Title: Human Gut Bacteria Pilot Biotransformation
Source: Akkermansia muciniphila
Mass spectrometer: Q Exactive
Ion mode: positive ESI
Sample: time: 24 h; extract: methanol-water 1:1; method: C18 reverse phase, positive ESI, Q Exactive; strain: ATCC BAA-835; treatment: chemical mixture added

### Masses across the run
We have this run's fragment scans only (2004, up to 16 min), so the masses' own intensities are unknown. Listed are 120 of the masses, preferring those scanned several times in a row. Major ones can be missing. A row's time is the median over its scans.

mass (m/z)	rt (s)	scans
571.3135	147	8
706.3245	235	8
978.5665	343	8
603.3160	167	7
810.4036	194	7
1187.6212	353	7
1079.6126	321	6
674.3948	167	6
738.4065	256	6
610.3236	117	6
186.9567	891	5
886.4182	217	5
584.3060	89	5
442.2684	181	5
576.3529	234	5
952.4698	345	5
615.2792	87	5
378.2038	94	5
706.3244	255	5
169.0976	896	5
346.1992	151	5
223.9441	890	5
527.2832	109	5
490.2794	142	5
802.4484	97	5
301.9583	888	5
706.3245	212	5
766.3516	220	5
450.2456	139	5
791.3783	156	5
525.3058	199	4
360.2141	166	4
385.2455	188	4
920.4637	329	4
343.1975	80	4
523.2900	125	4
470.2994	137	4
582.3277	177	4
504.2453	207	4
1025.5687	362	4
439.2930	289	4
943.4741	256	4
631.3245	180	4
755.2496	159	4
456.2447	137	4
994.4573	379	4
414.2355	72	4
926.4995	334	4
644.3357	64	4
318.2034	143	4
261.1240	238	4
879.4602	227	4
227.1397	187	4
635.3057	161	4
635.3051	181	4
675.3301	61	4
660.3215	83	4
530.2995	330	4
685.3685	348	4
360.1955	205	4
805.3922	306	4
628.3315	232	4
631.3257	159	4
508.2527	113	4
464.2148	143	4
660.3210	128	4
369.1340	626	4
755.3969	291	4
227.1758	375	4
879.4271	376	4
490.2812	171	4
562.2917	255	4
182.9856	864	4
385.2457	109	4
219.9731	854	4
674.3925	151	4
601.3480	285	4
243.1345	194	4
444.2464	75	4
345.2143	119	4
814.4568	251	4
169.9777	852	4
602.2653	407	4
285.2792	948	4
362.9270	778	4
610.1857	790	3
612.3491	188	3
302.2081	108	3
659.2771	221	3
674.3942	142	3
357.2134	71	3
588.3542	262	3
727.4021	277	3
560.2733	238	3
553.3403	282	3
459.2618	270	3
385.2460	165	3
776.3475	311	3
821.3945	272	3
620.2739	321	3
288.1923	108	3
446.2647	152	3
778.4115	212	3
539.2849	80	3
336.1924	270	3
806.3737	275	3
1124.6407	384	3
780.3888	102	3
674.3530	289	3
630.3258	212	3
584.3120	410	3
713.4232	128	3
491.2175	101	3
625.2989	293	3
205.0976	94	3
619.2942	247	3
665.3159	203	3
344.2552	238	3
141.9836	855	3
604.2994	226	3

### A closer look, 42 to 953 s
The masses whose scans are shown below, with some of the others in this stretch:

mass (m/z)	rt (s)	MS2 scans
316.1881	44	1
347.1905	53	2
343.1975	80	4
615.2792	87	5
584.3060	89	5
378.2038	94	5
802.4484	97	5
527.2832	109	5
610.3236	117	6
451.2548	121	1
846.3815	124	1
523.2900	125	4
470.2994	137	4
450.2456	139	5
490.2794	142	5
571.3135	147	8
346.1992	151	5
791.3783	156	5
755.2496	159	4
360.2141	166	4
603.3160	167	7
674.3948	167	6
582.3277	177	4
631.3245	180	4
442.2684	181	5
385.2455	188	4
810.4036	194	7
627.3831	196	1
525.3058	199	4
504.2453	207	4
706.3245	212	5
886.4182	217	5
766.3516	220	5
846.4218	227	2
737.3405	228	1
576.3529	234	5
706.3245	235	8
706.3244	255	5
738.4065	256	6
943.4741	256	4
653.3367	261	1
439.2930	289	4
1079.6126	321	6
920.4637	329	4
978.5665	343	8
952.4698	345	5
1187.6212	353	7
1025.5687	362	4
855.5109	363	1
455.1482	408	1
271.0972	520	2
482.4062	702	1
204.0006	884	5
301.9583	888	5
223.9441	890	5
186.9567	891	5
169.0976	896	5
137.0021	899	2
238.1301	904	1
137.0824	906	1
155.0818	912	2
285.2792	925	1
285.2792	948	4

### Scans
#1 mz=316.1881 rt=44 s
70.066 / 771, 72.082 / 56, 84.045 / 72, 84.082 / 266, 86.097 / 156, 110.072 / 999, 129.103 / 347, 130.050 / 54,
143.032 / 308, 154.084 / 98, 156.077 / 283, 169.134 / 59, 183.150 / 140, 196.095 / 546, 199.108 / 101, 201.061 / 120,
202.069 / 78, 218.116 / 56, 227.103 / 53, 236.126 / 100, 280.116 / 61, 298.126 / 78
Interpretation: Small ions: 169.134 C9H17N2O+, 156.077 C6H10N3O2+, 130.050 C5H8NO3+, 129.103 C6H13N2O+, 110.072 C5H8N3+, 86.097 C5H12N+, 84.082 C5H10N+, 84.045 C4H6NO+, 72.082 C4H10N+, 70.066 C4H8N+. No confident formula. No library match.

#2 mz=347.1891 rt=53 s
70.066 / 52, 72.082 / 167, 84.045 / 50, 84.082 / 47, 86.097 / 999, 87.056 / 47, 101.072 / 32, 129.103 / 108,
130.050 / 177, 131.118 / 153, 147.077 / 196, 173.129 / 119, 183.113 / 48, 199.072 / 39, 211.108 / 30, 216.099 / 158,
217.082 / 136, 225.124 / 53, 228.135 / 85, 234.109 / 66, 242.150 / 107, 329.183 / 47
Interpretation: Small ions: 173.129 C8H17N2O2+, 147.077 C5H11N2O3+, 131.118 C6H15N2O+, 130.050 C5H8NO3+, 129.103 C6H13N2O+, 86.097 C5H12N+, 72.082 C4H10N+, 70.066 C4H8N+. No confident formula. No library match.

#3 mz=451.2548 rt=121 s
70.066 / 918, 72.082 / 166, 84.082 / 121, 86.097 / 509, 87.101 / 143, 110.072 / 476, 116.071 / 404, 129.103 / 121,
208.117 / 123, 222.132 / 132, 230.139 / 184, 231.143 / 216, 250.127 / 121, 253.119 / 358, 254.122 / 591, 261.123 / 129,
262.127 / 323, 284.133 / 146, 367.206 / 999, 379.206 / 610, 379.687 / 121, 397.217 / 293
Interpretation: Small ions: 129.103 C6H13N2O+, 116.071 C5H10NO2+, 110.072 C5H8N3+, 86.097 C5H12N+, 84.082 C5H10N+, 72.082 C4H10N+. No confident formula. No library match.

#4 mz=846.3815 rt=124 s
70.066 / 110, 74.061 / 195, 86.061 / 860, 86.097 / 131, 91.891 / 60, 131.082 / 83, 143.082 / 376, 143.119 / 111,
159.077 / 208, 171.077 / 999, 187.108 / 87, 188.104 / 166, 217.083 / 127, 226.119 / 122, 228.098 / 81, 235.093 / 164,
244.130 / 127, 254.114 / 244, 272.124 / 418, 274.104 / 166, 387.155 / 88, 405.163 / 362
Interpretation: Ion formula probably C34H56N9O16+.
Fragment ions:
  274.104 C10H16N3O6+
  272.124 C11H18N3O5+
  254.114 C11H16N3O4+
  244.130 C10H18N3O4+
  235.093 C8H15N2O6+
  228.098 C9H14N3O4+
  226.119 C10H16N3O3+
  217.083 C8H13N2O5+
  188.104 C7H14N3O3+
  187.108 C8H15N2O3+
  171.077 C7H11N2O3+
  159.077 C6H11N2O3+
  143.119 C7H15N2O+
  143.082 C6H11N2O2+
  131.082 C5H11N2O2+
  86.097 C5H12N+
  86.061 C4H8NO+
  74.061 C3H8NO+
  70.066 C4H8N+

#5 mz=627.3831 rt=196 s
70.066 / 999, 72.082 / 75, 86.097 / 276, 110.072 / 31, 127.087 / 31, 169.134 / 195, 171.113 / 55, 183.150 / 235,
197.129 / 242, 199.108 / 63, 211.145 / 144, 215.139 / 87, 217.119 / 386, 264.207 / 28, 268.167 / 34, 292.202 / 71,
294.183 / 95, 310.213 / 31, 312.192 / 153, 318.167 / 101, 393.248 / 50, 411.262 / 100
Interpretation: Small ions: 169.134 C9H17N2O+, 86.097 C5H12N+, 72.082 C4H10N+, 70.066 C4H8N+. No confident formula. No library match.

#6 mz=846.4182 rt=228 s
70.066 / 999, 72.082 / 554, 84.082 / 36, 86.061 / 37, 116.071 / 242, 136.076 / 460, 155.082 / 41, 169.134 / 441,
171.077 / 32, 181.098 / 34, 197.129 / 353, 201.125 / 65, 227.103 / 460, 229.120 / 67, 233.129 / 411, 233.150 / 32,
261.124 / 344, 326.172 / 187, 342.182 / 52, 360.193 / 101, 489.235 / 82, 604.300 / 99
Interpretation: Small ions: 169.134 C9H17N2O+, 136.076 C8H10NO+, 116.071 C5H10NO2+, 72.082 C4H10N+, 70.066 C4H8N+. No confident formula. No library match.

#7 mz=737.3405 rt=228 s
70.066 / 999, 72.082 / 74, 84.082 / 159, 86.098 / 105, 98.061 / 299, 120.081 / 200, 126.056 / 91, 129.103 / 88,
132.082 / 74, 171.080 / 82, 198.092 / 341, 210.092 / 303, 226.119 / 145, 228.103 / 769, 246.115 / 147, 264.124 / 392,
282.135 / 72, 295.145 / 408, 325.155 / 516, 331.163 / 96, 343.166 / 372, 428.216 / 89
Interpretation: Small ions: 132.082 C9H10N+, 129.103 C6H13N2O+, 126.056 C6H8NO2+, 120.081 C8H10N+, 98.061 C5H8NO+, 84.082 C5H10N+, 70.066 C4H8N+. No confident formula. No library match.

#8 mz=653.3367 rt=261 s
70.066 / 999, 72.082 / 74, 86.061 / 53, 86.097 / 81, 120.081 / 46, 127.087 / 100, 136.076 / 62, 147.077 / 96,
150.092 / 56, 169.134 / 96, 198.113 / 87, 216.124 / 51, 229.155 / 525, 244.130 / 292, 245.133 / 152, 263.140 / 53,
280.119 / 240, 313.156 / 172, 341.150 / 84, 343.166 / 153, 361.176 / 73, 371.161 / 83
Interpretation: Small ions: 169.134 C9H17N2O+, 150.092 C9H12NO+, 147.077 C5H11N2O3+, 136.076 C8H10NO+, 127.087 C6H11N2O+, 86.097 C5H12N+, 86.061 C4H8NO+. No confident formula. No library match.

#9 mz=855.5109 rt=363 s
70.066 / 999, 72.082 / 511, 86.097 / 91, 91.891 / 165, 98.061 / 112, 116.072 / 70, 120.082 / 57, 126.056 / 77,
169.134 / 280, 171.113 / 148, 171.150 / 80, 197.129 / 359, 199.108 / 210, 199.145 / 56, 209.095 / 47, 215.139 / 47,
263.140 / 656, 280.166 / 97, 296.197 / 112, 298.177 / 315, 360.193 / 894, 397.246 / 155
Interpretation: Small ions: 171.150 C9H19N2O+, 171.113 C8H15N2O2+, 169.134 C9H17N2O+, 126.056 C6H8NO2+, 120.082 C8H10N+, 116.072 C5H10NO2+, 98.061 C5H8NO+, 86.097 C5H12N+, 72.082 C4H10N+. No confident formula. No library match.

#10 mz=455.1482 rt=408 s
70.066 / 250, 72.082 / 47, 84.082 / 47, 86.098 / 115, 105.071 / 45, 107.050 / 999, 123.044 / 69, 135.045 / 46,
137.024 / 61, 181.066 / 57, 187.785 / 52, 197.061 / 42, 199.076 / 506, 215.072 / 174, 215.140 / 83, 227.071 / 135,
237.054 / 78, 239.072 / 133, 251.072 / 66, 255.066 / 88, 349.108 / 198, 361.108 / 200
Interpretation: Small ions: 123.044 C7H7O2+, 107.050 C7H7O+, 70.066 C4H8N+. No confident formula. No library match.

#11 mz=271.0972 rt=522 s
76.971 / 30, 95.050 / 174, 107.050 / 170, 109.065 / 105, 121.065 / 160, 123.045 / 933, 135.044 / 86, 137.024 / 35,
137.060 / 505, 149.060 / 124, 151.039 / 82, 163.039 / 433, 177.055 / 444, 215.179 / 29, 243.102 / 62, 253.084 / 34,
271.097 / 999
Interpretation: Tentatively sativanone, COc1ccc(C2COc3cc(O)ccc3C2=O)cc1 or a related isomer (C16H14O4, [M+H]+). Likely class: Isoflavonoids.
Possible structures for C16H14O4 [M+H]+ (probability):
  0.36 sativanone, COc1ccc(C2COc3cc(O)ccc3C2=O)cc1
  0.04 Cc1c(O)ccc2c1OC(=O)C(c1ccc(O)cc1)C2
  0.60 none of these
Fragment ions:
  271.097 precursor
  243.102 C15H15O3+ (loss of CO)
  177.055 C10H9O3+ (loss of C6H6O)
  163.039 C9H7O3+ (loss of C7H8O)
  151.039 C8H7O3+ (loss of C8H8O)
  149.060 C9H9O2+ (loss of C7H6O2)
  137.060 C8H9O2+ (loss of C8H6O2)
  135.044 C8H7O2+ (loss of C8H8O2)
  123.045 C7H7O2+ (loss of C9H8O2)
  121.065 C8H9O+ (loss of C8H6O3)
  109.065 C7H9O+ (loss of C9H6O3)
  107.050 C7H7O+ (loss of C9H8O3)
  95.050 C6H7O+ (loss of C10H8O3)

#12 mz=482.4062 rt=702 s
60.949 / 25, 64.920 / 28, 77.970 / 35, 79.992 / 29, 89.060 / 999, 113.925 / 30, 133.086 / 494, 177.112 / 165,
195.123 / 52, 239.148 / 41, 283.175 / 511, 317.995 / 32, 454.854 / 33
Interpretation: Likely formula C25H52O7 ([M+NH4]+, ion C25H56NO7+). Likely class: Organooxygen compounds.
Possible structures for C25H52O7 [M+NH4]+ (probability):
  0.27 CCCCCCCCCCCCCOCCOCCOCCOCCOCCOCCO
  0.08 CCCCCCCCCCCC(C)OCCOCCOCCOCCOCCOCCO (in silico)
  0.65 none of these
Fragment ions:
  283.175 C12H27O7+ (loss of C13H29N)
  195.123 C8H19O5+

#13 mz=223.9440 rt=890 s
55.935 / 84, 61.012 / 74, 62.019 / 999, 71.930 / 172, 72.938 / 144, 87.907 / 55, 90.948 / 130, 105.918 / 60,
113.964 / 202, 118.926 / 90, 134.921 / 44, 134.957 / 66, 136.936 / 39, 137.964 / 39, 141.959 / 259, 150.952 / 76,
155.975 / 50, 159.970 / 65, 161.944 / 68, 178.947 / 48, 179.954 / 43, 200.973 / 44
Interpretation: Reads as inorganic or metal-containing ion.

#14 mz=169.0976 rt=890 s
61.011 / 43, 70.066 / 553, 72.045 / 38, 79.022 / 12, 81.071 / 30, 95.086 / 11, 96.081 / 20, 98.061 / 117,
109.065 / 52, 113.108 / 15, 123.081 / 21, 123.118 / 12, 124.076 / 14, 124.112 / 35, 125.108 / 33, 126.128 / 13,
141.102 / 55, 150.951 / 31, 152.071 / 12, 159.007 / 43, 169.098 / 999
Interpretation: Tentatively Cyclo(-Ala-Pro), CC1N=C(O)C2CCCN2C1=O or a related isomer (C8H12N2O2, [M+H]+). Likely class: Carboxylic acids and derivatives.
Possible structures for C8H12N2O2 [M+H]+ (probability):
  0.40 Cyclo(-Ala-Pro), CC1N=C(O)C2CCCN2C1=O
  0.60 none of these
Fragment ions:
  169.098 precursor
  141.102 C7H13N2O+ (loss of CO)
  125.108 C7H13N2+ (loss of CO2)
  109.065 C7H9O+ (loss of CH4N2O)
  98.061 C5H8NO+ (loss of C3H5NO)
  81.071 C6H9+ (loss of C2H4N2O2)
  72.045 C3H6NO+ (loss of C5H7NO)
  70.066 C4H8N+ (loss of C4H5NO2)

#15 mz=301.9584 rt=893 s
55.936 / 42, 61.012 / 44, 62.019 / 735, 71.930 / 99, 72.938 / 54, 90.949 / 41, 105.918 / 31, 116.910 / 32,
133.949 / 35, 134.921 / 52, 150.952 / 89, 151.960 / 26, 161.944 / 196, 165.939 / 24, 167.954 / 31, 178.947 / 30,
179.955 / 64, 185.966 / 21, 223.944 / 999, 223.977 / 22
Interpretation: Reads as inorganic or metal-containing ion.

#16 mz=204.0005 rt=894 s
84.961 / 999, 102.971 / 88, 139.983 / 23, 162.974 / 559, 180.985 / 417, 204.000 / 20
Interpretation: Reads as inorganic or metal-containing ion.

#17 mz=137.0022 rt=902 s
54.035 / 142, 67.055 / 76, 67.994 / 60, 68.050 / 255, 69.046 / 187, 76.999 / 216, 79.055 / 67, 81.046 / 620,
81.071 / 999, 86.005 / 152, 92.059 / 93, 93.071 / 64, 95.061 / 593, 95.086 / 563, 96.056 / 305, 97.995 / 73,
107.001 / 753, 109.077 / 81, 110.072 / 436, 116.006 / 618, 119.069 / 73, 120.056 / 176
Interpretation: No confident formula. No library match.

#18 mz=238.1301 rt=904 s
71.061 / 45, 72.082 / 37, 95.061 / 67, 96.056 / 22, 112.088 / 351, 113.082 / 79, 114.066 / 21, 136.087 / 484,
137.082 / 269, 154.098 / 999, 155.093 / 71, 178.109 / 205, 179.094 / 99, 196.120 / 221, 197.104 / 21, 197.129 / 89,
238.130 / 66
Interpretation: Ion formula probably C10H16N5O2+. Another ion of the same compound would help confirm this.
Fragment ions:
  238.130 precursor
  196.120 C8H14N5O+ (loss of C2H2O)
  179.094 C8H11N4O+ (loss of C2H5NO)
  178.109 C8H12N5+ (loss of C2H4O2)
  155.093 C6H11N4O+ (loss of C4H5NO)
  154.098 C7H12N3O+ (loss of C3H4N2O)
  137.082 C6H9N4+ (loss of C4H7NO2)
  136.087 C7H10N3+ (loss of C3H6N2O2)
  113.082 C4H9N4+ (loss of C6H7NO2)
  112.088 C5H10N3+ (loss of C5H6N2O2)
  95.061 C5H7N2+ (loss of C5H9N3O2)
  71.061 C3H7N2+ (loss of C7H9N3O2)

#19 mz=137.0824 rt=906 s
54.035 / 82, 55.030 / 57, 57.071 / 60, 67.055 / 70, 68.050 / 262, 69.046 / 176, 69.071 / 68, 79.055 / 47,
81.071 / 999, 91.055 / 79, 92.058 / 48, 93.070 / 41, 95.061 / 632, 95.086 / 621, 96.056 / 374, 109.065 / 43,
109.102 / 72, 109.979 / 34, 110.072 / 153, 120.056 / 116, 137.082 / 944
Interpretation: Ion formula C6H9N4+; adduct and structure open.
Fragment ions:
  137.082 precursor
  120.056 C6H6N3+ (loss of NH3)
  110.072 C5H8N3+ (loss of HCN)
  96.056 C4H6N3+ (loss of C2H3N)
  95.061 C5H7N2+ (loss of CH2N2)
  69.046 C3H5N2+ (loss of C3H4N2)
  68.050 C4H6N+ (loss of C2H3N3)
  55.030 C2H3N2+ (loss of C4H6N2)
  54.035 C3H4N+ (loss of C3H5N3)

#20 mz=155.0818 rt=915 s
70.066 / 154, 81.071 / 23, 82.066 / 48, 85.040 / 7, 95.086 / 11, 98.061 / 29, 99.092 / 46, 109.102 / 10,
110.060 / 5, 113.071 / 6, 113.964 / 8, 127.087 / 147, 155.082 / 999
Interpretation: [M+H]+ of C7H10N2O2; probably Cyclo-prolylglycine, O=C1NCC(=O)N2CCCC12 or a near isomer. Likely class: Carboxylic acids and derivatives.
Possible structures for C7H10N2O2 [M+H]+ (probability):
  0.46 Cyclo-prolylglycine, O=C1NCC(=O)N2CCCC12
  0.54 none of these
Fragment ions:
  155.082 precursor
  127.087 C6H11N2O+ (loss of CO)
  99.092 C5H11N2+ (loss of C2O2)
  98.061 C5H8NO+ (loss of C2H3NO)
  85.040 C3H5N2O+ (loss of C4H6O)
  82.066 C5H8N+ (loss of C2H3NO2)
  81.071 C6H9+ (loss of CH2N2O2)
  70.066 C4H8N+ (loss of C3H3NO2)

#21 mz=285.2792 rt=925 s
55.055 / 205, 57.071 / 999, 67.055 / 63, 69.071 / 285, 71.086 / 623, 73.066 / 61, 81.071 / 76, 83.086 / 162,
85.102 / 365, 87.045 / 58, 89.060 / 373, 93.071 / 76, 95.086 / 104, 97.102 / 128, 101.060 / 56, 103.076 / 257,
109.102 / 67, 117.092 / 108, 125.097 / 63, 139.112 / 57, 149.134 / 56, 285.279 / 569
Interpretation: [M+H]+ of C18H36O2; probably stearic acid, CCCCCCCCCCCCCCCCCC(=O)O or a near isomer. Likely class: Fatty Acyls.
Possible structures for C18H36O2 [M+H]+ (probability):
  0.40 stearic acid, CCCCCCCCCCCCCCCCCC(=O)O
  0.06 ethyl hexadecanoate, CCCCCCCCCCCCCCCC(=O)OCC
  0.54 none of these
Fragment ions:
  285.279 precursor
  149.134 C11H17+
  139.112 C9H15O+
  125.097 C8H13O+
  117.092 C6H13O2+ (loss of C12H24)
  109.102 C8H13+
  103.076 C5H11O2+ (loss of C13H26)
  101.060 C5H9O2+ (loss of C13H28)
  97.102 C7H13+ (loss of C11H24O2)
  95.086 C7H11+
  93.071 C7H9+
  87.045 C4H7O2+ (loss of C14H30)
  85.102 C6H13+
  83.086 C6H11+
  81.071 C6H9+
  73.066 C4H9O+
  71.086 C5H11+
  69.071 C5H9+
  67.055 C5H7+
  57.071 C4H9+
  55.055 C4H7+

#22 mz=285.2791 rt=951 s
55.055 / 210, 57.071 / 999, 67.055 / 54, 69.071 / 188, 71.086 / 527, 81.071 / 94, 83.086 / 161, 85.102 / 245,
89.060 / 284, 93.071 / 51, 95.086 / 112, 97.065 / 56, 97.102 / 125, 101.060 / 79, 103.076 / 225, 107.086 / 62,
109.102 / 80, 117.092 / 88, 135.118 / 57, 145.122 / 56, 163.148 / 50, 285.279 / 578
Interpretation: [M+H]+ of C18H36O2; probably stearic acid, CCCCCCCCCCCCCCCCCC(=O)O or a near isomer. Likely class: Fatty Acyls.
Possible structures for C18H36O2 [M+H]+ (probability):
  0.40 stearic acid, CCCCCCCCCCCCCCCCCC(=O)O
  0.06 ethyl hexadecanoate, CCCCCCCCCCCCCCCC(=O)OCC
  0.54 none of these
Fragment ions:
  285.279 precursor
  145.122 C8H17O2+ (loss of C10H20)
  135.118 C10H15+
  117.092 C6H13O2+ (loss of C12H24)
  109.102 C8H13+
  107.086 C8H11+
  103.076 C5H11O2+ (loss of C13H26)
  101.060 C5H9O2+ (loss of C13H28)
  97.102 C7H13+ (loss of C11H24O2)
  97.065 C6H9O+
  95.086 C7H11+
  93.071 C7H9+
  85.102 C6H13+
  83.086 C6H11+
  81.071 C6H9+
  71.086 C5H11+
  69.071 C5H9+
  67.055 C5H7+
  57.071 C4H9+
  55.055 C4H7+

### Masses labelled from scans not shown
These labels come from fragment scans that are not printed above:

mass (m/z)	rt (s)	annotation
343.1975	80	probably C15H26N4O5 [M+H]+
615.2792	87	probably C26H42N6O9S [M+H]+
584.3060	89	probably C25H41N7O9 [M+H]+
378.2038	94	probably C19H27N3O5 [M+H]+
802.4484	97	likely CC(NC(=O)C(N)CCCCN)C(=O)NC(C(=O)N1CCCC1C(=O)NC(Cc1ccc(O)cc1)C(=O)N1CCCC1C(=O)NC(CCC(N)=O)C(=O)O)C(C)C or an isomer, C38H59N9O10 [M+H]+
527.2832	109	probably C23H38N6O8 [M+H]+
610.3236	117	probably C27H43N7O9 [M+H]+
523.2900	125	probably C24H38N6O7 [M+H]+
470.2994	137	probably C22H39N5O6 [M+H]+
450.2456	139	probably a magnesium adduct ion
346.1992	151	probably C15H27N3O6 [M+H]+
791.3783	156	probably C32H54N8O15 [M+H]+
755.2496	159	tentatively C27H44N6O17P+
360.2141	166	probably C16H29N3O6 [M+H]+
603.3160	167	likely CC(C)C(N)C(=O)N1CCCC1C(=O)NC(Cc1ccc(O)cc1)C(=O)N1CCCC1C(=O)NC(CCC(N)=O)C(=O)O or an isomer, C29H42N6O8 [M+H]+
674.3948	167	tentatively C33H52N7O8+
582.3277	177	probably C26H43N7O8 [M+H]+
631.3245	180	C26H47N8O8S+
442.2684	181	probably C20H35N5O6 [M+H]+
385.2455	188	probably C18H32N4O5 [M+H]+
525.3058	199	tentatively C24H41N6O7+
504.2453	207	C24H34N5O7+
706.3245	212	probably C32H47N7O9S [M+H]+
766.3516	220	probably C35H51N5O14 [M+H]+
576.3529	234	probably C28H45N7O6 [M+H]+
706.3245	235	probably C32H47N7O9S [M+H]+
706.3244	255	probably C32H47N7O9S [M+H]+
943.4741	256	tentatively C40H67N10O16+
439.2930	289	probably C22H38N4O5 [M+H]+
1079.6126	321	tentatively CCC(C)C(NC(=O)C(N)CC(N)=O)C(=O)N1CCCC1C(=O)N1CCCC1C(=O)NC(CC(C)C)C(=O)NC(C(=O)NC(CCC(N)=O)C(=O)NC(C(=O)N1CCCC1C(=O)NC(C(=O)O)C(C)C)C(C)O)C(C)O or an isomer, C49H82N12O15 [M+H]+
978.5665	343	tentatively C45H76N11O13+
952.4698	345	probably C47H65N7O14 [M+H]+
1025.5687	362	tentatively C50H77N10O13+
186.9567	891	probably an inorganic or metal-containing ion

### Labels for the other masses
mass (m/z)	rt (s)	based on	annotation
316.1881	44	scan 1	not assigned
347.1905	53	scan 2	not assigned
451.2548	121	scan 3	not assigned
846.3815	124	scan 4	tentatively C34H56N9O16+
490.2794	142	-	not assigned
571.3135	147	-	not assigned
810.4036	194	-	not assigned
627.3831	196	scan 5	not assigned
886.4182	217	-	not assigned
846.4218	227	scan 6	not assigned
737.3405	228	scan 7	not assigned
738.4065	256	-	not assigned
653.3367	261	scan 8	not assigned
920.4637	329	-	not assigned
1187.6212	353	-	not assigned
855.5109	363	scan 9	not assigned
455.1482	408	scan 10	not assigned
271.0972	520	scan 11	tentatively sativanone or an isomer, C16H14O4 [M+H]+
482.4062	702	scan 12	probably C25H52O7 [M+NH4]+
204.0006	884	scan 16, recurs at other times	probably an inorganic or metal-containing ion (perhaps background, or a peak's tail)
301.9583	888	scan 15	probably an inorganic or metal-containing ion
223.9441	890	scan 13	probably an inorganic or metal-containing ion
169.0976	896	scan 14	tentatively Cyclo(-Ala-Pro) or an isomer, C8H12N2O2 [M+H]+
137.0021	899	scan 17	not assigned
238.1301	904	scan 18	tentatively C10H16N5O2+
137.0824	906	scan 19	C6H9N4+
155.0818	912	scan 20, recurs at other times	likely Cyclo-prolylglycine or an isomer, C7H10N2O2 [M+H]+ (perhaps background, or a peak's tail)
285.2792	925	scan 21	likely stearic acid or an isomer, C18H36O2 [M+H]+
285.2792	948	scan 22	likely stearic acid or an isomer, C18H36O2 [M+H]+